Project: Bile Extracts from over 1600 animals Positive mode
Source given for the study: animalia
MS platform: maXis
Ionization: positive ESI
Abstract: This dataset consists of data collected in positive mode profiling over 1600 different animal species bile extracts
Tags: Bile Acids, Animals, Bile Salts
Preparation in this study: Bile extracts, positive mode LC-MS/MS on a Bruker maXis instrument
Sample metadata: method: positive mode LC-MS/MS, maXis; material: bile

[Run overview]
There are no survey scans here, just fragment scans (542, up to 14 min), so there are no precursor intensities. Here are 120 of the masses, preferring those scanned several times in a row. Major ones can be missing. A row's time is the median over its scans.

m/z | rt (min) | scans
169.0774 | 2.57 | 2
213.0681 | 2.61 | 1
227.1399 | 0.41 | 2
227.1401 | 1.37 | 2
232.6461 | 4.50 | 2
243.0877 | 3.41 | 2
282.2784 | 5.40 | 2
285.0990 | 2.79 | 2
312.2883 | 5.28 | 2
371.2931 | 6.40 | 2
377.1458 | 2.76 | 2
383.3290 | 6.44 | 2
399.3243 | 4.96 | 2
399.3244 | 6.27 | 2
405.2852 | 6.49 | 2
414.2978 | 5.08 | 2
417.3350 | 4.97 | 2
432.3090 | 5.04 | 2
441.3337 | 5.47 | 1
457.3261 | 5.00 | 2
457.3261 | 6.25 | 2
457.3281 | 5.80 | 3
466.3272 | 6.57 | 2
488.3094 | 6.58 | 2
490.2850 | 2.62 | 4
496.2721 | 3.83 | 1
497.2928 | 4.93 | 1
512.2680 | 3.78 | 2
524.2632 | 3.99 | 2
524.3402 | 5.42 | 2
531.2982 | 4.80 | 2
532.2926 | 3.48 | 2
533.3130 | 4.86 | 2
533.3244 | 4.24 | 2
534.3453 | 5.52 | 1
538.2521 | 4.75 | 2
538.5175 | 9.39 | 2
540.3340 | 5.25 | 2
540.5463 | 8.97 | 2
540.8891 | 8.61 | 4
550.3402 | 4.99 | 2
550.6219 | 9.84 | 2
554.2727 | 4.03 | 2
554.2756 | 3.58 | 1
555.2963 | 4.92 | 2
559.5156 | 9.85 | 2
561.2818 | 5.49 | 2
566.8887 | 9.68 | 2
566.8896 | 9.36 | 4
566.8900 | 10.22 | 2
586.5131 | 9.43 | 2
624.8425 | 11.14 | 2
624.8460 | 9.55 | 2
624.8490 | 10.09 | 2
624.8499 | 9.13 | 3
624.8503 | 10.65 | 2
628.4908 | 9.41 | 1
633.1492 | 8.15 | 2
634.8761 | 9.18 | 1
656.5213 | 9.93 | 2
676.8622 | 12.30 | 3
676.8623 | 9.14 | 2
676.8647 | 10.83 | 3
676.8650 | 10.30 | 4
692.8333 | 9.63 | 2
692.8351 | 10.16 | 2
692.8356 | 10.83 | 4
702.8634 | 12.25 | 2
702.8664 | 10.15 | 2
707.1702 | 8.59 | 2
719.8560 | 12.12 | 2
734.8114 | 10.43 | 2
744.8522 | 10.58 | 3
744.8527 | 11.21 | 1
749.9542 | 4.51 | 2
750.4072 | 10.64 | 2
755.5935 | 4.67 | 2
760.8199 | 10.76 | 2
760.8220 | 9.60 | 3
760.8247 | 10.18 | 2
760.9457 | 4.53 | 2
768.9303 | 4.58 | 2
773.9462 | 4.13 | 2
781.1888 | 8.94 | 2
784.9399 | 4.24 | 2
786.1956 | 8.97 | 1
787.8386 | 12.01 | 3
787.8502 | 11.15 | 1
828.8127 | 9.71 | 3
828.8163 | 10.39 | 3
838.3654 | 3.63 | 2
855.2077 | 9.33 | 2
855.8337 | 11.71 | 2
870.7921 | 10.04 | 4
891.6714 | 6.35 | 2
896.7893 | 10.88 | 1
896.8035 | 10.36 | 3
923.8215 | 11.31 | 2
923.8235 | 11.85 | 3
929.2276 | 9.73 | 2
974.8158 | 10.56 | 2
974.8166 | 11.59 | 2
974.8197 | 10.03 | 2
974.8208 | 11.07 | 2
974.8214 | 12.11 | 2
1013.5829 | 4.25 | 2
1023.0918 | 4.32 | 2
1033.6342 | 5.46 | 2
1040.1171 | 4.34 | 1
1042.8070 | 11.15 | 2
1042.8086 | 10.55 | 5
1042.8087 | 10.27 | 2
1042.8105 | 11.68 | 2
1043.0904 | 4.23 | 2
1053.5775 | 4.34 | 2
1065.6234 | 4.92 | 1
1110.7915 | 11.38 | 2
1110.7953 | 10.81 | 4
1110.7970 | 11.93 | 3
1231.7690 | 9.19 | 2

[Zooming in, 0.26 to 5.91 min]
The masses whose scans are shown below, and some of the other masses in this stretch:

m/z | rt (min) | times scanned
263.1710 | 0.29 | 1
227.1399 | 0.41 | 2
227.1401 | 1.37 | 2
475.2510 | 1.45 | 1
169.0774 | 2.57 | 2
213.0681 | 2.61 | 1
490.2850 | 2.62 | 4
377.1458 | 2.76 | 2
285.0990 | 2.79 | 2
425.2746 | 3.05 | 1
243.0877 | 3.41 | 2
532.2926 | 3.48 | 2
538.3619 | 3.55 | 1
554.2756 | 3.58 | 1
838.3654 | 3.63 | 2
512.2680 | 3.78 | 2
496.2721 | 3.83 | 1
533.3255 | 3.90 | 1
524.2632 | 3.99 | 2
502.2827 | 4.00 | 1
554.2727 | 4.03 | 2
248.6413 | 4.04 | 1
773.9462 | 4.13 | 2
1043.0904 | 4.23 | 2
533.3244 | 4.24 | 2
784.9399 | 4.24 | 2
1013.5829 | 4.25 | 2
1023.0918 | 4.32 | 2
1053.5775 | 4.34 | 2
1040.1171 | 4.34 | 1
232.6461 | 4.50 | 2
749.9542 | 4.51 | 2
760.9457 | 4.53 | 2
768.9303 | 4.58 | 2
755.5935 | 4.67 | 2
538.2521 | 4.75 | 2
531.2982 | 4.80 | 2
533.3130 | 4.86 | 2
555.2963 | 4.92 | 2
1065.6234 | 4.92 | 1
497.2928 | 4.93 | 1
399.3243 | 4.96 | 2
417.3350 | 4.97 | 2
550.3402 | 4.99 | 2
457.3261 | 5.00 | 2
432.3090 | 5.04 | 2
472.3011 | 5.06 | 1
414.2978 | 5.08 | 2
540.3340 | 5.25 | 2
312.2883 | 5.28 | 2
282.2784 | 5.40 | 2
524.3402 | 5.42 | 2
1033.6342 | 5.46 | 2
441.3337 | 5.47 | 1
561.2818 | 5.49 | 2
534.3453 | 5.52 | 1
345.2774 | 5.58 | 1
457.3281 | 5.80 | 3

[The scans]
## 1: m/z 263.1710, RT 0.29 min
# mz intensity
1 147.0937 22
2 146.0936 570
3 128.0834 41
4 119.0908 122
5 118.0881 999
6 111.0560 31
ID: Low-mass fragments fit 118.0881 C5H12NO2+. Formula candidates: C10H23N4O4+ 0.31.

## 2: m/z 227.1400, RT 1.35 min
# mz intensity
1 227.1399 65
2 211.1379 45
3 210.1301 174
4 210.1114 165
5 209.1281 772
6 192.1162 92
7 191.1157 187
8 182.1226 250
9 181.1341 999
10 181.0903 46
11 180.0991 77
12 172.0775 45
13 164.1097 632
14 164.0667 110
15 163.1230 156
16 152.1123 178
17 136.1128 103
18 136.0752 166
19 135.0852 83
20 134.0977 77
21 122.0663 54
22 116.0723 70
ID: C11H19N2O3+; most likely C11H18N2O3 as [M+H]+. No structure assigned. A better scan would help confirm this. Confidence 0.71.
Assigned peaks:
- 116.0723 C5H10NO2+
- 134.0977 C9H12N+ (C2H7NO3 lost)
- 136.0752 C8H10NO+ (C3H9NO2 lost)
- 136.1128 C9H14N+ (C2H5NO3 lost)
- 163.1230 C10H15N2+ (CH2O2 + H2O lost)
- 181.1341 C10H17N2O+ (CH2O2 lost)
- 209.1281 C11H17N2O2+ (H2O lost)
- 210.1114 C11H16NO3+ (NH3 lost)
- 227.1399 C11H19N2O3+ (precursor)
Candidates for C11H18N2O3 [M+H]+, with the chance of each:
- cyclo(2-Hydroxy-Pro-Leu), CC(C)CC1NC(=O)C2(O)CCCN2C1=O (0.06)
- Staphyloamide A, CCC(C)C1NC(=O)C2(O)CCCN2C1=O (0.05)
- none of these (0.89)

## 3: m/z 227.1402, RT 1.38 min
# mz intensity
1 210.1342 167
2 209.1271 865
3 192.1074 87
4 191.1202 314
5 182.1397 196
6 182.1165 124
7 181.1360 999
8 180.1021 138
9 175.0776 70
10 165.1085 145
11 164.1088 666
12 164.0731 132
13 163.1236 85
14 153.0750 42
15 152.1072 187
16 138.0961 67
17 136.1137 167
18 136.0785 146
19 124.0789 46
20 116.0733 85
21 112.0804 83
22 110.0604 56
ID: C11H19N2O3+; most likely C11H18N2O3 as [M+H]+. No structure assigned. Confidence 0.90.
Assigned peaks:
- 110.0604 C6H8NO+
- 136.1137 C9H14N+ (C2H5NO3 lost)
- 152.1072 C9H14NO+ (C2H5NO2 lost)
- 163.1236 C10H15N2+ (CH2O2 + H2O lost)
- 164.1088 C10H14NO+ (CH5NO2 lost)
- 180.1021 C10H14NO2+ (CH5NO lost)
- 182.1165 C10H16NO2+ (CH3NO lost)
- 191.1202 C11H15N2O+ (2 H2O lost)
- 209.1271 C11H17N2O2+ (H2O lost)

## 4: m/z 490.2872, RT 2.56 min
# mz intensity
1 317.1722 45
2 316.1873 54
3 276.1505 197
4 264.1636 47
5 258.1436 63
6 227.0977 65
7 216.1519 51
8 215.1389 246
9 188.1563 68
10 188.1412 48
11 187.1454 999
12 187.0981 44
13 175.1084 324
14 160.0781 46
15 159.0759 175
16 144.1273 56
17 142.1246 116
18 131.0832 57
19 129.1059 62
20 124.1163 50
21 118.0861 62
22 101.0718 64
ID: Low-mass fragments fit 118.0861 C5H12NO2+, 101.0718 C4H9N2O+.

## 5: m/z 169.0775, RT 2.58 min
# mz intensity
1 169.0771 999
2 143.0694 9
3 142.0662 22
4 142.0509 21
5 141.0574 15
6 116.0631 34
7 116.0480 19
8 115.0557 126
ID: C11H9N2+; most likely C11H8N2 as [M+H]+. No structure assigned. Confidence 0.89. Likely class: Indoles and derivatives.
Assigned peaks:
- 115.0557 C9H7+ (C2H2N2 lost)
- 142.0662 C10H8N+ (HCN lost)
- 169.0771 C11H9N2+ (precursor)

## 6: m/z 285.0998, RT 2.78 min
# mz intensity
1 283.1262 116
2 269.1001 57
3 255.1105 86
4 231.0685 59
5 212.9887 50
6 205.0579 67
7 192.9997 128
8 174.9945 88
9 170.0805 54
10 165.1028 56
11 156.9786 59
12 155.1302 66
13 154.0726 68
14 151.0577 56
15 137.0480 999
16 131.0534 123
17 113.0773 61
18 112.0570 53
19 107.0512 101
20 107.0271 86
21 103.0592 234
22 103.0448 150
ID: C14H13N4O3+; most likely C14H12N4O3 as [M+H]+. No structure assigned. A better scan would help confirm this. Confidence 0.89.

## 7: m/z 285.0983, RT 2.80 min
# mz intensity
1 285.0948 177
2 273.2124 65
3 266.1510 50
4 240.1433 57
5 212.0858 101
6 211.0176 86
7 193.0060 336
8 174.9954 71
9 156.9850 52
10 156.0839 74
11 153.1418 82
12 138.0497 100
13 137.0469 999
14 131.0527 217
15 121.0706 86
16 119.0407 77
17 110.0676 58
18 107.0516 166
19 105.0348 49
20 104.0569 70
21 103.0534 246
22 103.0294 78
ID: C14H13N4O3+; most likely C14H12N4O3 as [M+H]+. No structure assigned. Confidence 0.90. Likely class: Carboxylic acids and derivatives. A better scan would help confirm this.
Assigned peaks:
- 103.0534 C8H7+
- 105.0348 C7H5O+
- 137.0469 C5H5N4O+

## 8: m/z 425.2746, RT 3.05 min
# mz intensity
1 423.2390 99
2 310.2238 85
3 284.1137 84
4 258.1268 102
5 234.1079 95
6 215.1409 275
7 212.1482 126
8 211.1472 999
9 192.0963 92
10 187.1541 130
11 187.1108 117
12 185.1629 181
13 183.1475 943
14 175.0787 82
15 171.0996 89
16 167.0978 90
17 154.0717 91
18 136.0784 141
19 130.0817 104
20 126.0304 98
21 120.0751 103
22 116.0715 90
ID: Ion formula probably C21H37N4O5+. Another ion of the same compound would help confirm this.

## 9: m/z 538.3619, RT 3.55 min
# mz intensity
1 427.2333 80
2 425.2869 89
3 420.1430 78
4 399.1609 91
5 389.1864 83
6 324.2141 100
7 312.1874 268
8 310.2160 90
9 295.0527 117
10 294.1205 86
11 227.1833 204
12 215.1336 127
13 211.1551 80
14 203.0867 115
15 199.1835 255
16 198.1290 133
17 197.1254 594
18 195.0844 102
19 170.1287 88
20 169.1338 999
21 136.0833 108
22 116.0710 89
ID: Low-mass fragments fit 116.0710 C5H10NO2+.

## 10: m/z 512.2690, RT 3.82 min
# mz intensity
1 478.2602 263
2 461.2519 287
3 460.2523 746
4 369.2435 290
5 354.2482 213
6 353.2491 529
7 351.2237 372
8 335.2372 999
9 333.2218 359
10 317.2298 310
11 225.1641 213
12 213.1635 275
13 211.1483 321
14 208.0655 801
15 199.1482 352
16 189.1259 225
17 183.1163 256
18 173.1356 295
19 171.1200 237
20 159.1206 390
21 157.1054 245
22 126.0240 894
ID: Ion formula probably C26H42NO7S+. Confidence 0.78. Likely class: Steroids and steroid derivatives.
Assigned peaks:
- 157.1054 C9H17S+
- 159.1206 C9H19S+
- 171.1200 C10H19S+
- 173.1356 C10H21S+
- 183.1163 C14H15+
- 199.1482 C15H19+
- 208.0655 C7H14NO4S+
- 211.1483 C16H19+
- 213.1635 C16H21+
- 225.1641 C17H21+
- 333.2218 C24H29O+
- 335.2372 C24H31O+
- 461.2519 C26H37O7+

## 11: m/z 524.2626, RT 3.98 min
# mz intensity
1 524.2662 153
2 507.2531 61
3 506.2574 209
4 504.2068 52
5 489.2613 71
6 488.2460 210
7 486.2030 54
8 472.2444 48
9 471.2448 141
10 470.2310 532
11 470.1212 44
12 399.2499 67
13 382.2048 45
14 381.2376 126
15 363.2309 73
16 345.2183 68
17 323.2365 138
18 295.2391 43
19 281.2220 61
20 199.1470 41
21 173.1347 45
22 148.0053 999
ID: Likely CC(CC(=O)NCCS(=O)(=O)O)C1CCC2C3C(O)CC4CC(O)CCC4(C)C3CC(O)C12C or a close isomer (C25H43NO7S, [M+Na]+). Confidence 0.71. Likely class: Steroids and steroid derivatives.
Assigned peaks:
- 173.1347 C10H21S+
- 399.2499 C23H36NaO4+
- 471.2448 C24H39O7S+ (CH4NNa lost)
- 506.2574 C25H41NNaO6S+ (H2O lost)
- 524.2662 C25H43NNaO7S+ (precursor)

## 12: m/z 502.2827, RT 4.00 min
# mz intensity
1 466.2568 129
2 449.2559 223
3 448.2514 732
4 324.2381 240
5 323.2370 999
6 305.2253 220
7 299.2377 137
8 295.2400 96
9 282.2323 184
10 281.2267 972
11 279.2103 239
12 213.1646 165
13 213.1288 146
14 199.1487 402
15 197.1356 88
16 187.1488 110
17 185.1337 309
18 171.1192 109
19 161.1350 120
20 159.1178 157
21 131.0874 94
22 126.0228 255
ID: Comes out with scan 11, and together they fit one molecule, C25H43NO7S, as [M+Na]+ there and [M+H]+ here. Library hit: S(=O)(=O)(O)CCNC(=O)CC(C)C1CCC2C3C(O)CC4CC(O)CCC4(C)C3CC(O)C12C; C25H43NO7S; [M+H]+.
Assigned peaks:
- 126.0228 C2H8NO3S+
- 159.1178 C12H15+
- 161.1350 C9H21S+
- 171.1192 C10H19S+
- 185.1337 C14H17+
- 187.1488 C14H19+
- 197.1356 C12H21S+
- 199.1487 C15H19+
- 213.1288 C15H17O+
- 213.1646 C16H21+
- 299.2377 C21H31O+
- 305.2253 C23H29+
- 323.2370 C23H31O+
- 448.2514 C25H38NO4S+ (3 H2O lost)

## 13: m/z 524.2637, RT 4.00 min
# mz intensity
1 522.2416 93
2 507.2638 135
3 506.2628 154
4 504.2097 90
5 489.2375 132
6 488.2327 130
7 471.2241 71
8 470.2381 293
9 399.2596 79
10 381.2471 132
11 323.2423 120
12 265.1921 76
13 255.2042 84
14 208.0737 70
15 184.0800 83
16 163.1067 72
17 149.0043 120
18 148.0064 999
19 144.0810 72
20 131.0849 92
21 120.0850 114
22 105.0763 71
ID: Ion formula probably C25H43NNaO7S+. Confidence 0.56.
Assigned peaks:
- 120.0850 C5H14NS+
- 144.0810 C10H10N+
- 148.0064 C4H6NO3S+
- 149.0043 C6H6NaOS+
- 184.0800 C9H14NOS+
- 399.2596 C22H39O4S+

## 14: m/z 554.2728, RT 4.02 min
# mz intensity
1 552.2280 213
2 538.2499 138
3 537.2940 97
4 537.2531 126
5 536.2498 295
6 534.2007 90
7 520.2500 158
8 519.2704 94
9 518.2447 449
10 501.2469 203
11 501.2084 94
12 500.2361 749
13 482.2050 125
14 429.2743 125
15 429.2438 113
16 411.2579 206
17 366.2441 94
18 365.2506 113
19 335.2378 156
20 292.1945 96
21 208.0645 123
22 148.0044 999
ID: Ion formula probably C26H45NNaO8S+. Confidence 0.83. Likely class: Steroids and steroid derivatives.
Assigned peaks:
- 208.0645 C7H14NO4S+
- 292.1945 C14H30NO3S+
- 501.2469 C23H42NaO8S+ (C3H3N lost)
- 538.2499 C25H41NNaO8S+ (CH4 lost)

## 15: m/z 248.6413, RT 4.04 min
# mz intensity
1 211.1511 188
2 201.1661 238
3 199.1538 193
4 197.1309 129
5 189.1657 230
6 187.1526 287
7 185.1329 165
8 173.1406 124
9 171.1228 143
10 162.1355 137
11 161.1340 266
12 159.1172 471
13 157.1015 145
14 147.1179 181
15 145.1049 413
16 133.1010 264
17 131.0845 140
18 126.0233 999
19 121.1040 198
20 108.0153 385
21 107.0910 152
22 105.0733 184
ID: Not annotated.

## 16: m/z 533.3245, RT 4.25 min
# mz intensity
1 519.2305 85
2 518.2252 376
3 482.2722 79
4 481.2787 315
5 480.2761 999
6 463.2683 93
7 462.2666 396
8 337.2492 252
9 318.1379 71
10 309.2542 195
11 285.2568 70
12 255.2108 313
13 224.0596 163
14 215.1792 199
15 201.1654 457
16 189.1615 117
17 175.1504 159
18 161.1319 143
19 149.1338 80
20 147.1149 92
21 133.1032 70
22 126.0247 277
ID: Tentatively CC(CC(O)C(=O)NCCS(=O)(=O)O)C1CCC2C3C(O)CC4CC(O)CCC4(C)C3CCC12C (C26H45NO7S, [M+NH4]+). Confidence 0.58. Likely class: Steroids and steroid derivatives.
Assigned peaks:
- 149.1338 C11H17+
- 161.1319 C12H17+
- 175.1504 C10H23S+
- 189.1615 C9H21N2O2+
- 201.1654 C15H21+
- 215.1792 C16H23+
- 224.0596 C7H14NO5S+
- 255.2108 C19H27+
- 309.2542 C18H33N2O2+
- 318.1379 C14H24NO5S+
- 337.2492 C19H33N2O3+
- 462.2666 C26H40NO4S+
- 480.2761 C26H42NO5S+ (2 H2O + NH3 lost)
Candidates for C26H45NO7S [M+NH4]+, with the chance of each:
- CC(CC(O)C(=O)NCCS(=O)(=O)O)C1CCC2C3C(O)CC4CC(O)CCC4(C)C3CCC12C (0.58)
- CC(O)(CCC(=O)NCCS(=O)(=O)O)C1CCC2C3C(O)CC4CC(O)CCC4(C)C3CCC21C (in silico) (0.03)
- none of these (0.39)

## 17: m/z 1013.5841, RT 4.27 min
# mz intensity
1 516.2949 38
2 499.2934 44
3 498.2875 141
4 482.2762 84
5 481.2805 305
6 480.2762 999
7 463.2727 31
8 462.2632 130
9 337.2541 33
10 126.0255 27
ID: Ion formula probably C52H89N2O13S2+. Another ion of the same compound would help confirm this. Confidence 0.57.
Assigned peaks:
- 462.2632 C29H36NO4+

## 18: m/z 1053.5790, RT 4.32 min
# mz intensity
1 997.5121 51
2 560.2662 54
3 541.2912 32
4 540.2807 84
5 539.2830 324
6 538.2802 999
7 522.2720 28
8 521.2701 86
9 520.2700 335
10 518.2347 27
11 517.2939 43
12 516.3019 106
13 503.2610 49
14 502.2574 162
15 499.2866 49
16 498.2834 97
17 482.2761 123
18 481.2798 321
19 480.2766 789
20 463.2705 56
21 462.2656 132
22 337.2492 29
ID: Composition C52H90N2NaO14S2+; not identified further. Much of the strong signal is not assigned to this ion.

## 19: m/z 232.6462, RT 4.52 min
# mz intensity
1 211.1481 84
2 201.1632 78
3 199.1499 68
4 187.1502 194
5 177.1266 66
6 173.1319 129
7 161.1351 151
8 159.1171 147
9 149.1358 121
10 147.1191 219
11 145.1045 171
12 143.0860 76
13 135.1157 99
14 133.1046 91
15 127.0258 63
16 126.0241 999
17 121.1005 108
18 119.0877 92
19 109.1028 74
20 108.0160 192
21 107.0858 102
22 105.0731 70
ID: Unknown.

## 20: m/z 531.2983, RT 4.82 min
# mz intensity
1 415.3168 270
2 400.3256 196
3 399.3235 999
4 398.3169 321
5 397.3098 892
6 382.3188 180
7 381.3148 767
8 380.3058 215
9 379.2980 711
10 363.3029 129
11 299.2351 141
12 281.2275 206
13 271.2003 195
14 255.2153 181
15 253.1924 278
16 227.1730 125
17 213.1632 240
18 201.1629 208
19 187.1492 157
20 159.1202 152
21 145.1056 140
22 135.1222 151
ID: Composition C27H47O8S+; not identified further. Much of the strong signal is not assigned to this ion.

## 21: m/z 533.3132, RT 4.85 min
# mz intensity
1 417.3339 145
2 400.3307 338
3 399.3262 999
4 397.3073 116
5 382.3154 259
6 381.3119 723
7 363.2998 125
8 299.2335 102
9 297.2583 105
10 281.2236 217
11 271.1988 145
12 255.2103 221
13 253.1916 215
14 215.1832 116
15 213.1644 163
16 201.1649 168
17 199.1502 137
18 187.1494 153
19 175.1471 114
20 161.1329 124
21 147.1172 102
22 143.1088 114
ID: Composition C27H49O8S+; not identified further. A better scan would help confirm this.

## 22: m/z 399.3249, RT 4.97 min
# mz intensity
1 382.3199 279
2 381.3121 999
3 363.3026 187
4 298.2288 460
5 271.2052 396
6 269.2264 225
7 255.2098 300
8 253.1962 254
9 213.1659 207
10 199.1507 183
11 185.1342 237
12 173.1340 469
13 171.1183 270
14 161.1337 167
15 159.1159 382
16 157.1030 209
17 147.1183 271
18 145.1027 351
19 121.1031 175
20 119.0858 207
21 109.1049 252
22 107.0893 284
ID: Composition C27H43O2+; not identified further. Confidence 1.00. Likely class: Steroids and steroid derivatives. May be an in-source fragment.
Assigned peaks:
- 119.0858 C9H11+
- 145.1027 C11H13+
- 147.1183 C11H15+
- 157.1030 C12H13+
- 159.1159 C12H15+
- 161.1337 C12H17+
- 171.1183 C13H15+
- 173.1340 C13H17+
- 185.1342 C14H17+
- 213.1659 C16H21+
- 253.1962 C19H25+
- 255.2098 C19H27+
- 269.2264 C20H29+
- 271.2052 C19H27O+
- 363.3026 C27H39+ (2 H2O lost)

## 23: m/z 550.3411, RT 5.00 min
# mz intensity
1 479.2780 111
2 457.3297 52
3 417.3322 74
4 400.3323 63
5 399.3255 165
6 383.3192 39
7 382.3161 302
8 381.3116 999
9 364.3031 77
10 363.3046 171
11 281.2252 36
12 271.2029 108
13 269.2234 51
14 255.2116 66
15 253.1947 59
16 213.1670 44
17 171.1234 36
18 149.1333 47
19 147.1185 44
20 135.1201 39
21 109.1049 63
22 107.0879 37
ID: Composition C27H52NO8S+; not identified further.

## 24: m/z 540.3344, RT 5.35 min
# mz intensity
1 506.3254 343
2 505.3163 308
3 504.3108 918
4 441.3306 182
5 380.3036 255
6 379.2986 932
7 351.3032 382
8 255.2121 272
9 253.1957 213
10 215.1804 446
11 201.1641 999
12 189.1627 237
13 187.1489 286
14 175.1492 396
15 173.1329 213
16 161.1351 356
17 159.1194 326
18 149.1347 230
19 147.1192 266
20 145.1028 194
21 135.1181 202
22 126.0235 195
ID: Ion formula probably C29H50NO6S+. Confidence 0.87. Likely class: Steroids and steroid derivatives. A better scan would help confirm this.
Assigned peaks:
- 126.0235 C2H8NO3S+
- 135.1181 C10H15+
- 145.1028 C11H13+
- 147.1192 C8H19S+
- 159.1194 C9H19S+
- 161.1351 C9H21S+
- 173.1329 C13H17+
- 175.1492 C13H19+
- 187.1489 C14H19+
- 189.1627 C14H21+
- 201.1641 C15H21+
- 215.1804 C16H23+
- 253.1957 C19H25+
- 255.2121 C19H27+
- 351.3032 C26H39+
- 379.2986 C27H39O+
Candidates for C29H51NO7S [M+H-H2O]+, with the chance of each:
- CC(CCCC(C)C1CCC2C3C(O)CC4CC(O)CCC4(C)C3CC(O)C12C)C(=O)NCCS(=O)(=O)O (0.24)
- none of these (0.76)

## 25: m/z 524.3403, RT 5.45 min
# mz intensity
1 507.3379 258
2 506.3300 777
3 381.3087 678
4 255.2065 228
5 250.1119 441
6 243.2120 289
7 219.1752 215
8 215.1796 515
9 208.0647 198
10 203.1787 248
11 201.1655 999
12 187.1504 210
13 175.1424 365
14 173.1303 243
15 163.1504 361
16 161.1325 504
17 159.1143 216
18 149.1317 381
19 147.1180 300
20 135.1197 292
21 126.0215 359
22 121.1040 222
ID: [M+H-H2O]+ of C29H51NO6S; a weak lead is 3alpha,7alpha-dihydroxy-5beta-cholestan-26-oyl taurine, CC(CCCC(C)C1CCC2C3C(O)CC4CC(O)CCC4(C)C3CCC12C)C(=O)NCCS(=O)(=O)O or something close to it. Confidence 0.51.
Assigned peaks:
- 126.0215 C2H8NO3S+
- 147.1180 C11H15+
- 149.1317 C11H17+
- 161.1325 C12H17+
- 201.1655 C15H21+
- 203.1787 C15H23+
- 208.0647 C7H14NO4S+
- 215.1796 C16H23+
- 219.1752 C15H23O+
- 243.2120 C18H27+
- 250.1119 C10H20NO4S+
- 506.3300 C29H48NO4S+ (H2O lost)
Candidates for C29H51NO6S [M+H-H2O]+, with the chance of each:
- 3alpha,7alpha-dihydroxy-5beta-cholestan-26-oyl taurine, CC(CCCC(C)C1CCC2C3C(O)CC4CC(O)CCC4(C)C3CCC12C)C(=O)NCCS(=O)(=O)O (0.41)
- none of these (0.59)

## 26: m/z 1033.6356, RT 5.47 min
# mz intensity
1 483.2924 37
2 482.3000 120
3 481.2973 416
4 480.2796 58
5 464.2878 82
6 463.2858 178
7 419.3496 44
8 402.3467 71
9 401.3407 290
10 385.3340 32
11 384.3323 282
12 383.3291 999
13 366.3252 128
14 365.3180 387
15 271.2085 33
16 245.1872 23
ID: Ion formula probably C54H97O14S2+. Confidence 0.57.
Assigned peaks:
- 365.3180 C27H41+
- 383.3291 C27H43O+
- 401.3407 C27H45O2+
- 419.3496 C27H47O3+

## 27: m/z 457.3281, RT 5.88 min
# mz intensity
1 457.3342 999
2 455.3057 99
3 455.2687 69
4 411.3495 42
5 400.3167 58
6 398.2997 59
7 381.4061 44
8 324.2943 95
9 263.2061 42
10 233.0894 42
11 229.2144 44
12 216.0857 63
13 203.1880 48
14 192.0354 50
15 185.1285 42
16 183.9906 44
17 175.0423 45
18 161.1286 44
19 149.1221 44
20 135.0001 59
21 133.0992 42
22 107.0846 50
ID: Ion formula probably C29H45O4+. A better scan would help confirm this.

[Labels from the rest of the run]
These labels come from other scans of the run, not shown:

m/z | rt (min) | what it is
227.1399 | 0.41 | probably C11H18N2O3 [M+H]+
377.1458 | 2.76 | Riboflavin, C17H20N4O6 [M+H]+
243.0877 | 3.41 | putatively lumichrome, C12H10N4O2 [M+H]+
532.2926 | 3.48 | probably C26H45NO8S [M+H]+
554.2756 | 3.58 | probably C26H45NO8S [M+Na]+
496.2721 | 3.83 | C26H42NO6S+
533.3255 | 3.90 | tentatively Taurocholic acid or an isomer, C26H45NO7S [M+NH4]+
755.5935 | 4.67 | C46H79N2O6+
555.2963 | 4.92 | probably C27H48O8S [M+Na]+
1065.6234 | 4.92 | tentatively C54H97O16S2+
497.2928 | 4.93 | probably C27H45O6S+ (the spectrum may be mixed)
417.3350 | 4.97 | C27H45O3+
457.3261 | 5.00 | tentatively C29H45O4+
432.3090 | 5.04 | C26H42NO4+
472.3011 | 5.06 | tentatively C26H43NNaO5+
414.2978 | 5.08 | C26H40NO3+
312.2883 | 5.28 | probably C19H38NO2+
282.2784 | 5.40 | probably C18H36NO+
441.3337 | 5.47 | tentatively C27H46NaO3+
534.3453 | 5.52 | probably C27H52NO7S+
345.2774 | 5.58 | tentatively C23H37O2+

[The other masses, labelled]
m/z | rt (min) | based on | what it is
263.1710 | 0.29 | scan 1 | no label
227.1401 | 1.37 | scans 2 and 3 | probably C11H18N2O3 [M+H]+
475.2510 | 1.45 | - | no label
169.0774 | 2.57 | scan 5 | probably C11H8N2 [M+H]+
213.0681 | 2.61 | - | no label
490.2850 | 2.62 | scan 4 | no label
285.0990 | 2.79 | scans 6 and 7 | probably C14H12N4O3 [M+H]+
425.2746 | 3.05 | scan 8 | tentatively C21H37N4O5+
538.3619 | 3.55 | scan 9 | no label
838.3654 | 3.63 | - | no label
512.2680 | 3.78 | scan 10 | tentatively C26H42NO7S+
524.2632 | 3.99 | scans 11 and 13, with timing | probably [M+Na]+ of the molecule that gives 502.2827 (C25H43NO7S)
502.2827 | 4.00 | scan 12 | putatively CC(CC(=O)NCCS(=O)(=O)O)C1CCC2C3C(O)CC4CC(O)CCC4(C)C3CC(O)C12C, C25H43NO7S [M+H]+
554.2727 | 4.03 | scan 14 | tentatively C26H45NNaO8S+
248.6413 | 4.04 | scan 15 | no label
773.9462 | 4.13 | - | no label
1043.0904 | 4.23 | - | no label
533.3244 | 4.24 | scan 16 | tentatively CC(CC(O)C(=O)NCCS(=O)(=O)O)C1CCC2C3C(O)CC4CC(O)CCC4(C)C3CCC12C, C26H45NO7S [M+NH4]+
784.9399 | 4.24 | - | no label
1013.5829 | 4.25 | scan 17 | tentatively C52H89N2O13S2+
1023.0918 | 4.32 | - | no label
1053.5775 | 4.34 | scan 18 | probably C52H90N2NaO14S2+ (the spectrum may be mixed)
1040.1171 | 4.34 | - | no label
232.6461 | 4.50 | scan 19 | no label
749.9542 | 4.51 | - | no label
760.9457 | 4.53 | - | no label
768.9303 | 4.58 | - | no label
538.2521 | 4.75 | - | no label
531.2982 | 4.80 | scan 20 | probably C27H47O8S+ (the spectrum may be mixed)
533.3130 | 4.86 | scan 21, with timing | probably [M+H]+ of the molecule that gives 555.2963 (C27H48O8S)
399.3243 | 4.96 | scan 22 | C27H43O2+
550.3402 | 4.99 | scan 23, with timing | probably [M+NH4]+ of the molecule that gives 555.2963 (C27H48O8S)
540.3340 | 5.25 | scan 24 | tentatively C29H50NO6S+
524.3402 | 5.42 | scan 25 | tentatively 3alpha,7alpha-dihydroxy-5beta-cholestan-26-oyl taurine or an isomer, C29H51NO6S [M+H-H2O]+
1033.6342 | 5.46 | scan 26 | tentatively C54H97O14S2+
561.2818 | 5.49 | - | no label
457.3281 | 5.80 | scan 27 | tentatively C29H45O4+

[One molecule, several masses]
- At 4.00 min, 2 masses probably come from one molecule, putatively CC(CC(=O)NCCS(=O)(=O)O)C1CCC2C3C(O)CC4CC(O)CCC4(C)C3CC(O)C12C (C25H43NO7S): 502.2827 [M+H]+ and 524.2632 [M+Na]+.
- At 4.92 min, 3 masses probably come from one molecule, C27H48O8S: 555.2963 [M+Na]+, 533.3130 [M+H]+ and 550.3402 [M+NH4]+.